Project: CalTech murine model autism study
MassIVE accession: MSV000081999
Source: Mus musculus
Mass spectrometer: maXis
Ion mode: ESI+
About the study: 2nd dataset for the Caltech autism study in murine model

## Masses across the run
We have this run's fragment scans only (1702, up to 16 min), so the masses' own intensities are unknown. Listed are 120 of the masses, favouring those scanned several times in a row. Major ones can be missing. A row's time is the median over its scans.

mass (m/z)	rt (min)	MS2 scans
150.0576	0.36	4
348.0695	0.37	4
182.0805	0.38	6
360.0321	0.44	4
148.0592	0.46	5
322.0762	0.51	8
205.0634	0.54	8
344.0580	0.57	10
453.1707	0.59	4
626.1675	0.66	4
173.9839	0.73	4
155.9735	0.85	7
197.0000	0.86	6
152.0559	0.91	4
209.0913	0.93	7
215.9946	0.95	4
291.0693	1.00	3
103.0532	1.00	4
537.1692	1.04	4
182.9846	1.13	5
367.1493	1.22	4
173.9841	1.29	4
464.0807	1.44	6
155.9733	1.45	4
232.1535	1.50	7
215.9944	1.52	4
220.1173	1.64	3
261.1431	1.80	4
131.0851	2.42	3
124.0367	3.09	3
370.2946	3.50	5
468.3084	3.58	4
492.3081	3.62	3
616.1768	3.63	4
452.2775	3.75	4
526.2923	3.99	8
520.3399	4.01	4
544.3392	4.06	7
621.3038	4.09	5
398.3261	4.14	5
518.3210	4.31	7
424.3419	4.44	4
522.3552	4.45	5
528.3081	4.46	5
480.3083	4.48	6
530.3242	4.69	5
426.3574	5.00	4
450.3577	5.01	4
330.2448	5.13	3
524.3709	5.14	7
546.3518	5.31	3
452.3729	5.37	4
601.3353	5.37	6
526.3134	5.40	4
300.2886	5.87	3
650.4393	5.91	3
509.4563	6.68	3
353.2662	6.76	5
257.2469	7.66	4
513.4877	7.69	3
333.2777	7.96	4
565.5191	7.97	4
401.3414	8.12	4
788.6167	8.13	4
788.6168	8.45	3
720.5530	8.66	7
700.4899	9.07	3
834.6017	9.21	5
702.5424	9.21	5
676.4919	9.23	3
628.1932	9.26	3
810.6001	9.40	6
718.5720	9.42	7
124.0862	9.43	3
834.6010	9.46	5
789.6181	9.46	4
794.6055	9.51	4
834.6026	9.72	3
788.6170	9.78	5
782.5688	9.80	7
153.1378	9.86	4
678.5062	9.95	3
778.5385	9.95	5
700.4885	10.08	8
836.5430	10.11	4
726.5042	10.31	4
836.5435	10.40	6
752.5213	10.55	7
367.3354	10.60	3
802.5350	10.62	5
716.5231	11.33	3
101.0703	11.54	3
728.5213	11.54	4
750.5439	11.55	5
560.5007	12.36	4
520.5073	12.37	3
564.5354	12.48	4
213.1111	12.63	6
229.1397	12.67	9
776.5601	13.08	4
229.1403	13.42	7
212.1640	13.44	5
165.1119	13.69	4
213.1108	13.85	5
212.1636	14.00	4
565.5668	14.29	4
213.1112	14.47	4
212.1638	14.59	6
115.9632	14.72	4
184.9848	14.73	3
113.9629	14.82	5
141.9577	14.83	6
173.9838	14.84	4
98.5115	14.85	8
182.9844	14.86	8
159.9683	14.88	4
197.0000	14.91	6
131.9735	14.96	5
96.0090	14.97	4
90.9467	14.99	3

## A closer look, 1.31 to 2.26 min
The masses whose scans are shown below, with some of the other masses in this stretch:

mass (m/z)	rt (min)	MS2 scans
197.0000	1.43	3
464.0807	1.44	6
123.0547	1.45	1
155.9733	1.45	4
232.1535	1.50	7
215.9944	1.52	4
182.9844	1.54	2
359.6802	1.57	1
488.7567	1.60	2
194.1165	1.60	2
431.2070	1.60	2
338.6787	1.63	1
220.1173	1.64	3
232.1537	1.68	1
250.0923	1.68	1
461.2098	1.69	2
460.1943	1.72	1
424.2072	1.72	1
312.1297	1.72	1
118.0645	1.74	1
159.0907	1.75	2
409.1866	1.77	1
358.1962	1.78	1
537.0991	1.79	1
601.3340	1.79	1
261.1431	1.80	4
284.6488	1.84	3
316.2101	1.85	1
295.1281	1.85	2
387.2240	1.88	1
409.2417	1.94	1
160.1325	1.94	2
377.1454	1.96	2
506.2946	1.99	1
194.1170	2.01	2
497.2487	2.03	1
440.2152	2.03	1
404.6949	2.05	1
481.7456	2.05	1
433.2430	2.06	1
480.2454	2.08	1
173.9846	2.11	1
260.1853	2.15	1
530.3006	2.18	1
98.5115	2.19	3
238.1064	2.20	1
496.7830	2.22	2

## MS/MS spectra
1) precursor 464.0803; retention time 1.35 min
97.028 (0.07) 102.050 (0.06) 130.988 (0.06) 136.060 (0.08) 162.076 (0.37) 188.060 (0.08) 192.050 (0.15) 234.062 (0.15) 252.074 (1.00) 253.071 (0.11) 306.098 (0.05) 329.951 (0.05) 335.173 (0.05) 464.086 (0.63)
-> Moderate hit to 2-[[9-[(2S,3S,4R,5R)-3,4-dihydroxy-5-(phosphonooxymethyl)oxolan-2-yl]purin-6-yl]amino]butanedioic acid, O=C(O)CC(Nc1ncnc2c1ncn2C1OC(COP(=O)(O)O)C(O)C1O)C(=O)O; C14H18N5O11P as [M+H]+. The formula is firmer than the structure.
Assigned peaks: 97.028: C5H5O2+ | 136.060: C4H10NO4+

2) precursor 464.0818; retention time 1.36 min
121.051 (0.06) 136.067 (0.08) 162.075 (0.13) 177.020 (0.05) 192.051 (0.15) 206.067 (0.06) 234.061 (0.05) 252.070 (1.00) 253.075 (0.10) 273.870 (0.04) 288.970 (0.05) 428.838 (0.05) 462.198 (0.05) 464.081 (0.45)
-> C14H18N5O11P, [M+H]+: 2-[[9-[(2S,3S,4R,5R)-3,4-dihydroxy-5-(phosphonooxymethyl)oxolan-2-yl]purin-6-yl]amino]butanedioic acid or an isomer (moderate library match). O=C(O)CC(Nc1ncnc2c1ncn2C1OC(COP(=O)(O)O)C(O)C1O)C(=O)O.
Assigned peaks: 162.075: C6H12NO4+ | 464.081: C14H19N5O11P+ (precursor)

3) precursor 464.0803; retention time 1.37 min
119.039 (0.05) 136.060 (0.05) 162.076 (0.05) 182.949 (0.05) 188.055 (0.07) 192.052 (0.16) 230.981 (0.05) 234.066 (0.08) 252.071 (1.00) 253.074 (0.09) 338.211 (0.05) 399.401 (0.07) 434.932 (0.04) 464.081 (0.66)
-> Level 3: C14H18N5O11P | [M+H]+ | 2-[[9-[(2S,3S,4R,5R)-3,4-dihydroxy-5-(phosphonooxymethyl)oxolan-2-yl]purin-6-yl]amino]butanedioic acid or isomer | O=C(O)CC(Nc1ncnc2c1ncn2C1OC(COP(=O)(O)O)C(O)C1O)C(=O)O. Compound class: Purine nucleotides.
Assigned peaks: 136.060: C4H10NO4+ | 192.052: C5H11N3O3P+ | 464.081: C14H19N5O11P+ (precursor)

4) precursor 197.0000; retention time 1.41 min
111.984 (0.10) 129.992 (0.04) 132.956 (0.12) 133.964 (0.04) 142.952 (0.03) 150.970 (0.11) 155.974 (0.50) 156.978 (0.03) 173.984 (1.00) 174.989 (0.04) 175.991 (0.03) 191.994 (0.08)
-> Reads as inorganic or metal-containing ion. (p = 0.80)

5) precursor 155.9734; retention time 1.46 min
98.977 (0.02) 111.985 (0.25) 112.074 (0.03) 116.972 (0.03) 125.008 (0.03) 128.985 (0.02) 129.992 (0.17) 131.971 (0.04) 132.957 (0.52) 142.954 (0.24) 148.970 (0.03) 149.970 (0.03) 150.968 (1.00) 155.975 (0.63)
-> Reads as inorganic or metal-containing ion. (p = 0.80)

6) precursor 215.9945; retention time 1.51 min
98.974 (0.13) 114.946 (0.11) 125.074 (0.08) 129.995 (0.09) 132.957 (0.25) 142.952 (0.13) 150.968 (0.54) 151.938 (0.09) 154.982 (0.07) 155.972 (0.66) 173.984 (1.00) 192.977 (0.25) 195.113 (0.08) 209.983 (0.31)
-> Reads as inorganic or metal-containing ion. (p = 0.80)

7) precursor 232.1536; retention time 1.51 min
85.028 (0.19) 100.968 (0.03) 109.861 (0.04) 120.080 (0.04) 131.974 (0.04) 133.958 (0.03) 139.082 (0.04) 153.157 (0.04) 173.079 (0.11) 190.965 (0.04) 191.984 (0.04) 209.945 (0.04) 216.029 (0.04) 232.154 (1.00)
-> Best ion formula, uncertain: C11H22NO4+.

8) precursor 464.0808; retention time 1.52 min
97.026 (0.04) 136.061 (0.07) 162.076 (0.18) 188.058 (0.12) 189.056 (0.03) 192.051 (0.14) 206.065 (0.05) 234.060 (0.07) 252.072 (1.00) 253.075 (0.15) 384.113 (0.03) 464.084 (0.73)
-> Level 2: 2-[[9-[(2S,3S,4R,5R)-3,4-dihydroxy-5-(phosphonooxymethyl)oxolan-2-yl]purin-6-yl]amino]butanedioic acid | C14H18N5O11P | [M+H]+ | O=C(O)CC(Nc1ncnc2c1ncn2C1OC(COP(=O)(O)O)C(O)C1O)C(=O)O Regioisomers cannot be ruled out by MS2.
Assigned peaks: 162.076: C6H12NO4+ | 192.051: C7H6N5O2+ | 464.084: C14H19N5O11P+ (precursor)

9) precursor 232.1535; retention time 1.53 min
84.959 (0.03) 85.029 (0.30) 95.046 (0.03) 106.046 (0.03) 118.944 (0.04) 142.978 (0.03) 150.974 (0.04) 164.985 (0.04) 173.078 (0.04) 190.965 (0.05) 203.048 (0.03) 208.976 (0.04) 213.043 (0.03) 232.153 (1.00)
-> Best ion formula, uncertain: C11H22NO4+.

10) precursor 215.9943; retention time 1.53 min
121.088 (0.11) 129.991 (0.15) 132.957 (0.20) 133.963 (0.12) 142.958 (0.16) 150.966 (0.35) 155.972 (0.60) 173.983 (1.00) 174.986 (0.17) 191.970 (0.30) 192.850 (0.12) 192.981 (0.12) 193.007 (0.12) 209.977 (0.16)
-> Reads as inorganic or metal-containing ion. (p = 0.80)

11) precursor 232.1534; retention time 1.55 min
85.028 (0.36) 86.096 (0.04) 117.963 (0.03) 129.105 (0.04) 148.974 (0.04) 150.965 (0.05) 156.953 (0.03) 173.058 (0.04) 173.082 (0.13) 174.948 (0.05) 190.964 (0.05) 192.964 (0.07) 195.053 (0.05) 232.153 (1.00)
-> Composition C11H22NO4+; not identified further.

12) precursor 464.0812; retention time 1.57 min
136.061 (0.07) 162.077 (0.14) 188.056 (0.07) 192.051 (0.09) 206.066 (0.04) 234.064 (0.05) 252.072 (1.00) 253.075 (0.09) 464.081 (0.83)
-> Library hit: 2-[[9-[(2S,3S,4R,5R)-3,4-dihydroxy-5-(phosphonooxymethyl)oxolan-2-yl]purin-6-yl]amino]butanedioic acid; C14H18N5O11P; [M+H]+; O=C(O)CC(Nc1ncnc2c1ncn2C1OC(COP(=O)(O)O)C(O)C1O)C(=O)O.
Assigned peaks: 136.061: C5H6N5+ protonated adenine | 162.077: C7H8N5+ | 464.081: C14H19N5O11P+ (precursor)

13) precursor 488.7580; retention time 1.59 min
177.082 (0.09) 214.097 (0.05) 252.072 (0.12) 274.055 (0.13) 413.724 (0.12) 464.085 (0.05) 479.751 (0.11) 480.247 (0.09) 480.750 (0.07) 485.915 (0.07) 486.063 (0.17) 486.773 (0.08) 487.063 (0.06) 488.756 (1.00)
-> Mass differences fit C2H5NO2 to 413.724. No formula scored well. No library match.

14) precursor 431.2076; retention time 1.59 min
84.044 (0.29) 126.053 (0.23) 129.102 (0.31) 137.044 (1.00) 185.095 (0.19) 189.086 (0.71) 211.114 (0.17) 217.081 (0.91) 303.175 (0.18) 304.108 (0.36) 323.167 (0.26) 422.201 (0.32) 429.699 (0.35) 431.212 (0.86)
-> Low-mass fragments fit 84.044 C4H6NO+. No formula scored well. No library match.

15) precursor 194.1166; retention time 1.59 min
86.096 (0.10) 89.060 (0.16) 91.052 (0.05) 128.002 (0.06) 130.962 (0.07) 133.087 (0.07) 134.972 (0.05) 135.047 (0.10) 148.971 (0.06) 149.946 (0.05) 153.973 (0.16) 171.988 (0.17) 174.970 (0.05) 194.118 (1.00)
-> Best ion formula, uncertain: C11H16NO2+. This scan alone may not settle the call.

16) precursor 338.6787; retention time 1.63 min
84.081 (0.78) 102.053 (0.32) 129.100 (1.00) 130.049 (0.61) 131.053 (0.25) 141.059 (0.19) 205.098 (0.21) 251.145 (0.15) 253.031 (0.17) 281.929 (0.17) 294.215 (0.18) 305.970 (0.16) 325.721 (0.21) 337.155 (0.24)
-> Low-mass fragments fit 130.049 C5H8NO3+, 84.081 C5H10N+. No formula scored well. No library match.

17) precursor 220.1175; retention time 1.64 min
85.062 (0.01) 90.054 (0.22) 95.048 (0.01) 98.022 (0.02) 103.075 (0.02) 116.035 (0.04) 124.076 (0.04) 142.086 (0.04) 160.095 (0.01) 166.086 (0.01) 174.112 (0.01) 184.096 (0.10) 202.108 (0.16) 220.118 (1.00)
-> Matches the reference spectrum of pantothenic acid. Formula C9H17NO5, ion [M+H]+, structure CC(C)(CO)C(O)C(=O)NCCC(=O)O. (Organic oxygen compounds / Organooxygen compounds).
Assigned peaks: 90.054: C3H8NO2+ | 95.048: C6H7O+ | 98.022: C4H4NO2+ | 103.075: C5H11O2+ (piece *C(O)C(C)(C)CO) | 124.076: C7H10NO+ | 142.086: C7H12NO2+ | 160.095: C7H14NO3+ (piece *CNC(=O)C(O)C(C)(C)CO) | 174.112: C8H16NO3+ | 184.096: C9H14NO3+ | 202.108: C9H16NO4+ | 220.118: C9H18NO5+ (precursor)

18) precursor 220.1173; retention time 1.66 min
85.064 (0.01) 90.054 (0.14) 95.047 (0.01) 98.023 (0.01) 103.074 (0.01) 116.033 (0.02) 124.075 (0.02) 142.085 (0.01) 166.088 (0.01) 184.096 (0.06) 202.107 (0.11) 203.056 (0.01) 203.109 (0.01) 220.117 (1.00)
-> Neutral formula C9H17NO5 ([M+H]+); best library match pantothenic acid, SMILES CC(C)(CO)C(O)C(=O)NCCC(=O)O. (Organic oxygen compounds > Organooxygen compounds).
Assigned peaks: 85.064: C5H9O+ | 90.054: C3H8NO2+ | 98.023: C4H4NO2+ | 124.075: C7H10NO+ | 142.085: C7H12NO2+ | 184.096: C9H14NO3+ | 202.107: C9H16NO4+ | 220.117: C9H18NO5+ (precursor)

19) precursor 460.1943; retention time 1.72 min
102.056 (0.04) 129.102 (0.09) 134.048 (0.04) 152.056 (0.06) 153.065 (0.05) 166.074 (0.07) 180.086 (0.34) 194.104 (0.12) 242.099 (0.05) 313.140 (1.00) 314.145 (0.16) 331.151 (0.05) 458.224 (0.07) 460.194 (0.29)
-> 5-methyltetrahydrofolic acid, CN1c2c(nc(N)[nH]c2=O)NCC1CNc1ccc(C(=O)NC(CCC(=O)O)C(=O)O)cc1 or a close isomer (C20H25N7O6, [M+H]+). (p = 0.94). Likely class: Pteridines and derivatives.
Ranked candidates for C20H25N7O6 [M+H]+: 0.46 5-methyltetrahydrofolic acid, CN1c2c(nc(N)[nH]c2=O)NCC1CNc1ccc(C(=O)NC(CCC(=O)O)C(=O)O)cc1 | 0.54 something else
Assigned peaks: 129.102: C6H13N2O+ | 153.065: C7H9N2O2+ | 194.104: C8H12N5O+ | 242.099: C7H12N7O3+ | 331.151: C15H19N6O3+ | 460.194: C20H26N7O6+ (precursor)

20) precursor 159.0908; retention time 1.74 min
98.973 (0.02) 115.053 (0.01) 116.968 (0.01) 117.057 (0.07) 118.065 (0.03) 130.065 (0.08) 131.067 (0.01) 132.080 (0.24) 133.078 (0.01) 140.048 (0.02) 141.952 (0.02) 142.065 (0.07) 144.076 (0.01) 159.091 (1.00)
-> C10H11N2+; most likely C10H10N2 as [M+H]+. No structure assigned. (p = 0.95).
Ranked candidates for C10H10N2 [M+H]+: 0.29 1,2,3,4-tetrahydropyrrolo[2,3-b]indole, c1ccc2c3c([nH]c2c1)NCC3 | 0.07 4-(1H-pyridin-4-ylidene)-1H-pyridine, C1=CC(=C2C=CNC=C2)C=CN1 | 0.05 3-(aziridin-2-yl)-1H-indole, c1ccc2c(C3CN3)c[nH]c2c1 | 0.05 1,2,3,4-tetrahydropyrrolo[3,4-b]indole, c1ccc2c3c([nH]c2c1)CNC3 | 0.04 2-(1H-indol-3-yl)ethanimine, N=CCc1c[nH]c2ccccc12 | 0.50 something else
Assigned peaks: 117.057: C8H7N+• | 118.065: C8H8N+ | 130.065: C9H8N+ | 132.080: C9H10N+ | 142.065: C10H8N+ | 159.091: C10H11N2+ (precursor)

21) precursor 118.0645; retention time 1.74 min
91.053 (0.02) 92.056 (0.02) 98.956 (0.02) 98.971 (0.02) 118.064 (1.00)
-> Best ion formula, uncertain: C8H8N+.

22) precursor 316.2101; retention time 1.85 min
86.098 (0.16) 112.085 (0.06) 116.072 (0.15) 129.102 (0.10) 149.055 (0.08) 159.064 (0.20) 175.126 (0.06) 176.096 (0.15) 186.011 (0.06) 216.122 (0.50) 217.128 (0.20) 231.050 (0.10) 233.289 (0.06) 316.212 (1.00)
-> Best ion formula, uncertain: C16H30NO5+. This scan alone may not settle the call.

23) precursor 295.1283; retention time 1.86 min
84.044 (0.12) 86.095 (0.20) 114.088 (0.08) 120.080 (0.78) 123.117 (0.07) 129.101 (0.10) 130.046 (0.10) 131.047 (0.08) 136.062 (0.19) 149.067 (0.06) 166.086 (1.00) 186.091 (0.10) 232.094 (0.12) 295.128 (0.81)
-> [M+H]+ of C14H18N2O5: Glutamylphenylalanine, NC(CCC(=O)NC(Cc1ccccc1)C(=O)O)C(=O)O. (p = 1.00). Likely class: Carboxylic acids and derivatives.
Ranked candidates for C14H18N2O5 [M+H]+: 1.00 Glutamylphenylalanine, NC(CCC(=O)NC(Cc1ccccc1)C(=O)O)C(=O)O | 0.00 something else
Assigned peaks: 84.044: C4H6NO+ | 120.080: C8H10N+ phenylalanine immonium | 123.117: C9H15+ | 129.101: C6H13N2O+ | 136.062: C7H8N2O+• | 166.086: C9H12NO2+ (piece *NC(Cc1ccccc1)C(=O)O) | 186.091: C12H12NO+ | 295.128: C14H19N2O5+ (precursor)

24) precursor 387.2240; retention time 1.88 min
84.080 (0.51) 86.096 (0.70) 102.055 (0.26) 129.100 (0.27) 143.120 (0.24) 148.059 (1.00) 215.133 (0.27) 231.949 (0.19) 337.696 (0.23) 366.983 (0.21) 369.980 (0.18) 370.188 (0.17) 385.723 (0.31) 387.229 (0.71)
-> Low-mass fragments fit 102.055 C4H8NO2+, 86.096 C5H12N+, 84.080 C5H10N+. No formula scored well. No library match.

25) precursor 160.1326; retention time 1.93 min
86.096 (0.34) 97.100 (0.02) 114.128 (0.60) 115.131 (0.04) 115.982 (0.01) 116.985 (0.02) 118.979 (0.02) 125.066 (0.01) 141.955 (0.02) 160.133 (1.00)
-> Composition C8H18NO2+; not identified further. (p = 1.00). Likely class: Carboxylic acids and derivatives.
Assigned peaks: 86.096: C5H12N+ | 114.128: C7H16N+ | 160.133: C8H18NO2+ (precursor)

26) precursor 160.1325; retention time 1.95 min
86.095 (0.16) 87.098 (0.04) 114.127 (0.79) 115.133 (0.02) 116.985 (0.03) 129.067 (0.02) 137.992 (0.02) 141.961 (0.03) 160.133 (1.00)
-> Composition C8H18NO2+; not identified further. (p = 1.00). Likely class: Carboxylic acids and derivatives.
Assigned peaks: 86.095: C5H12N+ | 114.127: C7H16N+ | 160.133: C8H18NO2+ (precursor)

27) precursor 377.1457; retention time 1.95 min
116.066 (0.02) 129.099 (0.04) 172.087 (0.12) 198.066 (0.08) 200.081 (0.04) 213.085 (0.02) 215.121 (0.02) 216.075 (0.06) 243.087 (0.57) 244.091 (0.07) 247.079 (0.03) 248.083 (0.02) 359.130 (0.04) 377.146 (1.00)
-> Formula C17H20N4O6, ion [M+H]+. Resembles Riboflavin (Cc1cc2nc3c(=O)[nH]c(=O)nc-3n(CC(O)C(O)C(O)CO)c2cc1C) but not peak for peak; possibly an isomer. Compound class: Organoheterocyclic compounds / Pteridines and derivatives.
Assigned peaks: 198.066: C11H8N3O+ | 200.081: C11H10N3O+ | 377.146: C17H21N4O6+ (precursor)

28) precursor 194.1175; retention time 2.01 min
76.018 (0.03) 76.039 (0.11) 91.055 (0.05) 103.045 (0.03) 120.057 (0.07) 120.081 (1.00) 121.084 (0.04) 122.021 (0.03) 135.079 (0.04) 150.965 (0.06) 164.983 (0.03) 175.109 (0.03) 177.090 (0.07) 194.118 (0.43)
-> C11H16NO2+; most likely C11H15NO2 as [M+H]+. No structure assigned. (p = 0.92).
Assigned peaks: 76.039: C2H6NO2+ | 91.055: C7H7+ | 120.081: C8H10N+ | 177.090: C11H13O2+ | 194.118: C11H16NO2+ (precursor)

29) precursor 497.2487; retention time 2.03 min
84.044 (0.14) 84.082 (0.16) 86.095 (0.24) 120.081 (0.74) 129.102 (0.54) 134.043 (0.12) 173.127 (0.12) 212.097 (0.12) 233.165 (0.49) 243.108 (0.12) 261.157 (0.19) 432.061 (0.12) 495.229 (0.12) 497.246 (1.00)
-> Low-mass fragments fit 129.102 C6H13N2O+, 120.081 C8H10N+, 86.095 C5H12N+, 84.044 C4H6NO+. No formula scored well. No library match.

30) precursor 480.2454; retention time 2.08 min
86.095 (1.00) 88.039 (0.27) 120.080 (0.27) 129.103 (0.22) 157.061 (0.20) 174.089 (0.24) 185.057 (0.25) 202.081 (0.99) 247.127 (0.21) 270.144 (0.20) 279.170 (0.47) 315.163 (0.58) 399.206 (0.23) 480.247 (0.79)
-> Low-mass fragments fit 120.080 C8H10N+, 88.039 C3H6NO2+, 86.095 C5H12N+. No formula scored well. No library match.

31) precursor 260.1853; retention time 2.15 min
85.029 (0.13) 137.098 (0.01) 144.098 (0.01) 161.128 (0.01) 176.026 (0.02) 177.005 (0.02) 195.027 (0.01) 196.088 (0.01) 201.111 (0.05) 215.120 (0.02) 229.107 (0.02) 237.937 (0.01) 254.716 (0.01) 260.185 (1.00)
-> Composition C13H26NO4+; not identified further. (p = 0.96).
Assigned peaks: 85.029: C4H5O2+ | 201.111: C10H17O4+ | 260.185: C13H26NO4+ (precursor)

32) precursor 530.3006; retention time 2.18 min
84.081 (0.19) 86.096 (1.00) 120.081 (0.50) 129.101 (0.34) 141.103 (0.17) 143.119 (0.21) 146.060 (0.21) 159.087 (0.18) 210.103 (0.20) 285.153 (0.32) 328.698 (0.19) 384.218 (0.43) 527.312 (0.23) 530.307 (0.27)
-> Low-mass fragments fit 86.096 C5H12N+, 84.081 C5H10N+. No formula scored well. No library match.

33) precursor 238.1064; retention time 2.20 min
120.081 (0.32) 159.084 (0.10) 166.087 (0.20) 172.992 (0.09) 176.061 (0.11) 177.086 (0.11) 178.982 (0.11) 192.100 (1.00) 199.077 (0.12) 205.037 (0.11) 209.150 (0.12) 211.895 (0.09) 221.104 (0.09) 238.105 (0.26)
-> [M+H]+ of C12H15NO4; a weak lead is N-lactoyl-phenylalanine, CC(O)C(=O)NC(Cc1ccccc1)C(=O)O or something close to it. (p = 0.51).
Ranked candidates for C12H15NO4 [M+H]+: 0.31 N-lactoyl-phenylalanine, CC(O)C(=O)NC(Cc1ccccc1)C(=O)O | 0.69 something else
Assigned peaks: 120.081: C8H10N+ | 192.100: C11H14NO2+ | 238.105: C12H16NO4+ (precursor)

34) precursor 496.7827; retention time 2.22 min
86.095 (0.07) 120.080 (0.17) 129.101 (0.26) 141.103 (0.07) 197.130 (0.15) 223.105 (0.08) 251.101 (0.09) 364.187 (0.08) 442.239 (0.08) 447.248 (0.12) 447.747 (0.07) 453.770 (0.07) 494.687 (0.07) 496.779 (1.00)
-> Low-mass fragments fit 141.103 C7H13N2O+, 120.080 C8H10N+. No formula scored well. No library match.

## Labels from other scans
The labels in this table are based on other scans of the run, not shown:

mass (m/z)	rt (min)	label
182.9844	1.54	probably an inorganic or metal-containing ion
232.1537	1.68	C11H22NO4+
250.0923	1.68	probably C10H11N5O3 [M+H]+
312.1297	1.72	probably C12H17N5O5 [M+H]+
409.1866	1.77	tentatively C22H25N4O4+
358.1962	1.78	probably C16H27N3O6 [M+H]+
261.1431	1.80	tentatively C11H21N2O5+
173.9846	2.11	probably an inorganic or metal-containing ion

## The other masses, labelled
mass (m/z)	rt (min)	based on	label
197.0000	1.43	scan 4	probably an inorganic or metal-containing ion
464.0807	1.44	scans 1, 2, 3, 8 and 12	putatively 2-[[9-[(2S,3S,4R,5R)-3,4-dihydroxy-5-(phosphonooxymethyl)oxolan-2-yl]purin-6-yl]amino]butanedioic acid, C14H18N5O11P [M+H]+
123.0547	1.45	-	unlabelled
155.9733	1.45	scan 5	probably an inorganic or metal-containing ion
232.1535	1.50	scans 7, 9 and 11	tentatively C11H22NO4+
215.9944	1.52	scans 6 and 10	probably an inorganic or metal-containing ion
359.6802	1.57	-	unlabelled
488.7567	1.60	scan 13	unlabelled
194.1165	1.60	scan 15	tentatively C11H16NO2+
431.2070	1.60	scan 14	unlabelled
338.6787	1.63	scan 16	unlabelled
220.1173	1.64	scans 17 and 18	putatively pantothenic acid, C9H17NO5 [M+H]+
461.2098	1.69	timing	probably [2M+Na]+ of the molecule that gives 220.1173 (putatively pantothenic acid)
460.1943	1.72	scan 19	5-methyltetrahydrofolic acid or an isomer, C20H25N7O6 [M+H]+
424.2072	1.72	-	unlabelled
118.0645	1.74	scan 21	tentatively C8H8N+
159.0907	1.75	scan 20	probably C10H10N2 [M+H]+
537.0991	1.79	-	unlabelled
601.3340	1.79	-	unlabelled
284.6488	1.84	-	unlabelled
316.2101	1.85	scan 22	tentatively C16H30NO5+
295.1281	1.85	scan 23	Glutamylphenylalanine, C14H18N2O5 [M+H]+
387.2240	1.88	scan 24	unlabelled
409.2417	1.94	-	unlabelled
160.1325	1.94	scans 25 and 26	C8H18NO2+
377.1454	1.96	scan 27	tentatively Riboflavin or an isomer, C17H20N4O6 [M+H]+
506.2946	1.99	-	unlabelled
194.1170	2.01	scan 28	probably C11H15NO2 [M+H]+
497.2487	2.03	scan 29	unlabelled
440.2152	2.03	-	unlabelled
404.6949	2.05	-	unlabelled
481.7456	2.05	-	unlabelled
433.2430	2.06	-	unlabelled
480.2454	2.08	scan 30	unlabelled
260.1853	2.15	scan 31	C13H26NO4+
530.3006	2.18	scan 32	unlabelled
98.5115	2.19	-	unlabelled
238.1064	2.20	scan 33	tentatively N-lactoyl-phenylalanine or an isomer, C12H15NO4 [M+H]+
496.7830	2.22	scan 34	unlabelled

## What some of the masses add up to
- At 1.64 min, 2 masses probably come from one molecule, putatively pantothenic acid (C9H17NO5): 220.1173 [M+H]+ and 461.2098 [2M+Na]+.